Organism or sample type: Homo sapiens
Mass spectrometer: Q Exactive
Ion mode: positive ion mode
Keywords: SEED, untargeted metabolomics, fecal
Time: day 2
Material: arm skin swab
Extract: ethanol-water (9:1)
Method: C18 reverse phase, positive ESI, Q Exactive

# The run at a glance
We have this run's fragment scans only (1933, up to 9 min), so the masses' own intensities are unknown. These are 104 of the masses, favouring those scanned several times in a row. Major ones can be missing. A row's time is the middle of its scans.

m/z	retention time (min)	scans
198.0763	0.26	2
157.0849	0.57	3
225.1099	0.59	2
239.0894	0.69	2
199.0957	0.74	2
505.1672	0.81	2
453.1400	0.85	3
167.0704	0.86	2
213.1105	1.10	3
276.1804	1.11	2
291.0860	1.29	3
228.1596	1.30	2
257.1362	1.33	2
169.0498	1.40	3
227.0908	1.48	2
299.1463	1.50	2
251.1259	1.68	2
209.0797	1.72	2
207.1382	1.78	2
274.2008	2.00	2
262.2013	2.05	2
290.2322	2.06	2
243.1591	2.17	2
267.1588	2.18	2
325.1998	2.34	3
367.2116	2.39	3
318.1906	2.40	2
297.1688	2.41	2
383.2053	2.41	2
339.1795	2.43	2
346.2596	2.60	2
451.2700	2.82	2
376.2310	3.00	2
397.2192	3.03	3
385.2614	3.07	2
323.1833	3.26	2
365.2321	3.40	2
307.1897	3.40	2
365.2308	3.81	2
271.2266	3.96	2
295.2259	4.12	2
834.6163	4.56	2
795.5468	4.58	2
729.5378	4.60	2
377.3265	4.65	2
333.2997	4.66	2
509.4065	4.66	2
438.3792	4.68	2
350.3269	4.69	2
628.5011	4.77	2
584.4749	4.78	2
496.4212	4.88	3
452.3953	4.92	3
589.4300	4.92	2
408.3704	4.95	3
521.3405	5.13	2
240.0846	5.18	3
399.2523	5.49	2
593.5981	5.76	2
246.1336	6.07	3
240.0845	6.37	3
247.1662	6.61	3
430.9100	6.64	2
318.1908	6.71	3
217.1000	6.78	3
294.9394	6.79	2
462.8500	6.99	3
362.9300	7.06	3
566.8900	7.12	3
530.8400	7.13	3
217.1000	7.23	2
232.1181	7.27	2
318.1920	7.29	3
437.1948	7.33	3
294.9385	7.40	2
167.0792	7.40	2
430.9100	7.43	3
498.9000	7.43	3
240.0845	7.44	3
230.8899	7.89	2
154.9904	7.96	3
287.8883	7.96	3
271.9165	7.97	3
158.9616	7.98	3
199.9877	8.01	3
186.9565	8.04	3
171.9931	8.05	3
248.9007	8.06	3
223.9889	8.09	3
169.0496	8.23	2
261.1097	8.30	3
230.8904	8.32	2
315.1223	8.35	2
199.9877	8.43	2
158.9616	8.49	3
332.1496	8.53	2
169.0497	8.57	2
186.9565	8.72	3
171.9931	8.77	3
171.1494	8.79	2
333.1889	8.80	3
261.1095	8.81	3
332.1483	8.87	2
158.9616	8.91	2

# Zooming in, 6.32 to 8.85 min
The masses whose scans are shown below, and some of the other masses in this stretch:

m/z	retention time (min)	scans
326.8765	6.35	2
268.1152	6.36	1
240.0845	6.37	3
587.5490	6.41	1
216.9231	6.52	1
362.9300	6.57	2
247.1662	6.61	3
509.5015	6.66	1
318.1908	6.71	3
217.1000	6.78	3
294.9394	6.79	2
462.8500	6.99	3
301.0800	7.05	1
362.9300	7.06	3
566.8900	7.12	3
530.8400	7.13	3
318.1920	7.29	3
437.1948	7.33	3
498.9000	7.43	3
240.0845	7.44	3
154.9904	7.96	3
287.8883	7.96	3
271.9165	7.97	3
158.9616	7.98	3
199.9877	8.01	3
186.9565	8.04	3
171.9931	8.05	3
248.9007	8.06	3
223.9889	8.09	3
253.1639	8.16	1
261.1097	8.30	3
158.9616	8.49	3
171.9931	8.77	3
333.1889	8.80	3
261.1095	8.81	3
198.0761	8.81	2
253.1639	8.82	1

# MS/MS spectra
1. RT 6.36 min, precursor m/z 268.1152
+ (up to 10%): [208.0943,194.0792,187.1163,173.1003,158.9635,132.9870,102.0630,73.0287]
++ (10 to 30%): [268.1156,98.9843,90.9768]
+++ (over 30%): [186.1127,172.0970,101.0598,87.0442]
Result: Likely formula C11H19NO5 ([M+Na]+, ion C11H19NNaO5+). Estimated probability 0.83. Class: Carboxylic acids and derivatives. This ion alone may not settle the call.
Peak assignments: m/z 268.1156 C11H19NNaO5+ precursor; m/z 186.1127 C9H16NO3+ loss of C2H3NaO2; m/z 172.0970 C8H14NO3+ loss of C3H5NaO2; m/z 101.0598 C5H9O2+ loss of C6H10NNaO3; m/z 87.0442 C4H7O2+ loss of C7H12NNaO3; m/z 73.0287 C3H5O2+ loss of C8H14NNaO3

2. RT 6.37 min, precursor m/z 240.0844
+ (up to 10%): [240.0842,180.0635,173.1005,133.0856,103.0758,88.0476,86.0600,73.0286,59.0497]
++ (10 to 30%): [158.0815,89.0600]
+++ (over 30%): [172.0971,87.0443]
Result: Likely formula C9H15NO5 ([M+Na]+, ion C9H15NNaO5+). This ion alone may not settle the call. Estimated probability 0.76.
Peak assignments: m/z 240.0842 C9H15NNaO5+ precursor; m/z 172.0971 C8H14NO3+ loss of CHNaO2; m/z 158.0815 C7H12NO3+ loss of C2H3NaO2; m/z 103.0758 C5H11O2+ loss of C4H4NNaO3; m/z 89.0600 C4H9O2+ loss of C5H6NNaO3; m/z 87.0443 C4H7O2+ loss of C5H8NNaO3; m/z 86.0600 C4H8NO+ loss of C5H7NaO4; m/z 73.0286 C3H5O2+ loss of C6H10NNaO3

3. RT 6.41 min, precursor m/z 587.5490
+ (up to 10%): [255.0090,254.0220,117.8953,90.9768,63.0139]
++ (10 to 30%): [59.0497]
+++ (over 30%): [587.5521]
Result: Composition C36H72N2NaO2+; not identified further. This ion alone may not settle the call.

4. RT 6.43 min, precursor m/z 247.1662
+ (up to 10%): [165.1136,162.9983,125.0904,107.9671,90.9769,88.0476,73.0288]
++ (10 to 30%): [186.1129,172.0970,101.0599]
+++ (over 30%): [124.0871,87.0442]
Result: Tentative composition C12H19N6+. The call may need more than this one scan. Estimated probability 0.60.
Peak assignments: m/z 124.0871 C6H10N3+ loss of C6H9N3

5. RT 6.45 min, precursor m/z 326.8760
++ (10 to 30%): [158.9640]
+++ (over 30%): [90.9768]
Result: Reads as salt cluster ion (C2H6O6Cl2Na4K+). Estimated probability 0.97.

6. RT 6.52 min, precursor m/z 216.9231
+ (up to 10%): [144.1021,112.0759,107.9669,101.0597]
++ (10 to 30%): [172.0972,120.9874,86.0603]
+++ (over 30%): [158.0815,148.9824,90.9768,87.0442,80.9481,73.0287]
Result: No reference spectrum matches. No formula scored well.

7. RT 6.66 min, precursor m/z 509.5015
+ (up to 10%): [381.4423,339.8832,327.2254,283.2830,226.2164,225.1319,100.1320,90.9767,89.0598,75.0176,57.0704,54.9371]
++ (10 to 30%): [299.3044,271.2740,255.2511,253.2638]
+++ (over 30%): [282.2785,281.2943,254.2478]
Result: Likely N-[2-(tetradecanoylamino)ethyl]hexadecanamide, CCCCCCCCCCCCCCCC(=O)NCCNC(=O)CCCCCCCCCCCCC or a close isomer (C32H64N2O2, [M+H]+). Estimated probability 0.77.
Peak assignments: m/z 299.3044 C18H39N2O+; m/z 282.2785 C18H36NO+; m/z 281.2943 C18H37N2+; m/z 271.2740 C16H35N2O+; m/z 254.2478 C16H32NO+; m/z 253.2638 C16H33N2+; m/z 226.2164 C14H28NO+

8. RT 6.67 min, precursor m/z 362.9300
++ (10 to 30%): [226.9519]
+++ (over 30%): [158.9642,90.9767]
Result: Likely salt cluster ion. Estimated probability 0.97.

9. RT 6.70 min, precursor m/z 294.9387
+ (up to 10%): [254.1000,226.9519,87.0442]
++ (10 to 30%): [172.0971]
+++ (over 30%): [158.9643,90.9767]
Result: Likely salt cluster ion. Estimated probability 0.80.

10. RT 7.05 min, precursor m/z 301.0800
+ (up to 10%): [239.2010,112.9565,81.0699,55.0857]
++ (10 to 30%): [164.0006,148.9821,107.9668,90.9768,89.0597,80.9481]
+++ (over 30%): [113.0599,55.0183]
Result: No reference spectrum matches. No formula scored well. Small ions: 89.0597 C4H9O2+, 81.0699 C6H9+, 55.0183 C3H3O+.

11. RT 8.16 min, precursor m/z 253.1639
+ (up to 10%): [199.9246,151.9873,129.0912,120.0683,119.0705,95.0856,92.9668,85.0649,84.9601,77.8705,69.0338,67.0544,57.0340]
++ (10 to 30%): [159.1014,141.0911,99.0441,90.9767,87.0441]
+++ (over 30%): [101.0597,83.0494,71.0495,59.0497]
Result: Likely formula C11H24O6 ([M+H]+, ion C11H25O6+). Estimated probability 0.90.
Peak assignments: m/z 159.1014 C8H15O3+; m/z 141.0911 C8H13O2+; m/z 129.0912 C7H13O2+; m/z 119.0705 C5H11O3+ loss of C6H14O3; m/z 101.0597 C5H9O2+; m/z 99.0441 C5H7O2+; m/z 95.0856 C7H11+; m/z 87.0441 C4H7O2+; m/z 85.0649 C5H9O+; m/z 83.0494 C5H7O+; m/z 71.0495 C4H7O+; m/z 69.0338 C4H5O+; m/z 67.0544 C5H7+; m/z 59.0497 C3H7O+ loss of C8H18O5; m/z 57.0340 C3H5O+
Ranked candidates for C11H24O6 [M+H]+: 0.15 CC(O)COCC(CO)(CO)COCC(C)O (in silico); 0.85 other

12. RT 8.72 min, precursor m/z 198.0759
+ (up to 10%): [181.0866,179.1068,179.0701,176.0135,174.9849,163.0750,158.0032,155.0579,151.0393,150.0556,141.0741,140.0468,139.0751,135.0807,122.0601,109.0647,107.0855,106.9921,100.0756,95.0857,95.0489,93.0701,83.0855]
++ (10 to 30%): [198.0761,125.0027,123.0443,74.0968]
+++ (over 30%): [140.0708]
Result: Likely formula C9H11NO4 ([M+H]+, ion C9H12NO4+). Estimated probability 0.81.
Peak assignments: m/z 198.0761 C9H12NO4+ precursor; m/z 151.0393 C8H7O3+ loss of CH5NO; m/z 150.0556 C8H8NO2+ loss of CH4O2; m/z 140.0708 C7H10NO2+ loss of C2H2O2; m/z 139.0751 C8H11O2+ loss of CHNO2; m/z 123.0443 C7H7O2+ loss of C2H5NO2; m/z 122.0601 C7H8NO+ loss of C2H4O3; m/z 109.0647 C7H9O+ loss of C2H3NO3; m/z 100.0756 C5H10NO+ loss of C4H2O3; m/z 95.0489 C6H7O+ loss of C3H5NO3

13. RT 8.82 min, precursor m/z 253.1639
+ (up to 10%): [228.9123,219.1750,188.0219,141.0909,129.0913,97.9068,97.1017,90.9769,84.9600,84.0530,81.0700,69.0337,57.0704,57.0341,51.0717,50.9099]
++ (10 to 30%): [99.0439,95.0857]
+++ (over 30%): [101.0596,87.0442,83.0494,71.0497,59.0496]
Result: Likely formula C11H24O6 ([M+H]+, ion C11H25O6+). Estimated probability 0.90.
Peak assignments: m/z 141.0909 C8H13O2+; m/z 129.0913 C7H13O2+; m/z 101.0596 C5H9O2+; m/z 99.0439 C5H7O2+; m/z 97.1017 C7H13+; m/z 95.0857 C7H11+; m/z 87.0442 C4H7O2+; m/z 83.0494 C5H7O+; m/z 81.0700 C6H9+; m/z 71.0497 C4H7O+; m/z 69.0337 C4H5O+; m/z 59.0496 C3H7O+ loss of C8H18O5; m/z 57.0704 C4H9+ loss of C7H16O6; m/z 57.0341 C3H5O+
Ranked candidates for C11H24O6 [M+H]+: 0.15 CC(O)COCC(CO)(CO)COCC(C)O (in silico); 0.85 other

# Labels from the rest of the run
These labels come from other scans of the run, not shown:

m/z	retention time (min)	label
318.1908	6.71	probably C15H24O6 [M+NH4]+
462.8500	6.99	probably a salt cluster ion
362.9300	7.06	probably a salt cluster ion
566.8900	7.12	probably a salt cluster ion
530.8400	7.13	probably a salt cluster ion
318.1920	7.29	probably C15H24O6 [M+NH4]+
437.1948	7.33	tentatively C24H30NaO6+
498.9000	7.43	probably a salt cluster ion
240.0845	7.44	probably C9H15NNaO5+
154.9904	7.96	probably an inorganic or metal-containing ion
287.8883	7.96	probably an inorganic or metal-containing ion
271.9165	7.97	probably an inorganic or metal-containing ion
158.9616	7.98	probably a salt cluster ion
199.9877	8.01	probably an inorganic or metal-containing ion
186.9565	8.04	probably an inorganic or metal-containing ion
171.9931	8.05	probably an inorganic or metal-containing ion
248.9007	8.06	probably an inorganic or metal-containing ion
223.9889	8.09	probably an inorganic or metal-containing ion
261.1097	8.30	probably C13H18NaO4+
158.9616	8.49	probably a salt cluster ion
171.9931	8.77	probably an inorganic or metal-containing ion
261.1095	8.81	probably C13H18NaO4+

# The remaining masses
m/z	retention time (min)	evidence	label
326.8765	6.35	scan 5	probably a salt cluster ion
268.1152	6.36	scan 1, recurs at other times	probably C11H19NO5 [M+Na]+ (perhaps background, or a peak's tail)
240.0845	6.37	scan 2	probably C9H15NO5 [M+Na]+
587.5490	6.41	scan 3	probably C36H72N2NaO2+
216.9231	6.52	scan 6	unknown
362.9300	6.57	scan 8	probably a salt cluster ion
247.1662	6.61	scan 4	tentatively C12H19N6+
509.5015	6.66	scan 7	likely N-[2-(tetradecanoylamino)ethyl]hexadecanamide or an isomer, C32H64N2O2 [M+H]+, usually a lab contaminant
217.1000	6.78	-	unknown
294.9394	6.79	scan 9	probably a salt cluster ion
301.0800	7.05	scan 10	unknown
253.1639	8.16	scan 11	probably C11H24O6 [M+H]+
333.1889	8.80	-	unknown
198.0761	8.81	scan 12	probably C9H11NO4 [M+H]+
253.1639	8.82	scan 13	probably C11H24O6 [M+H]+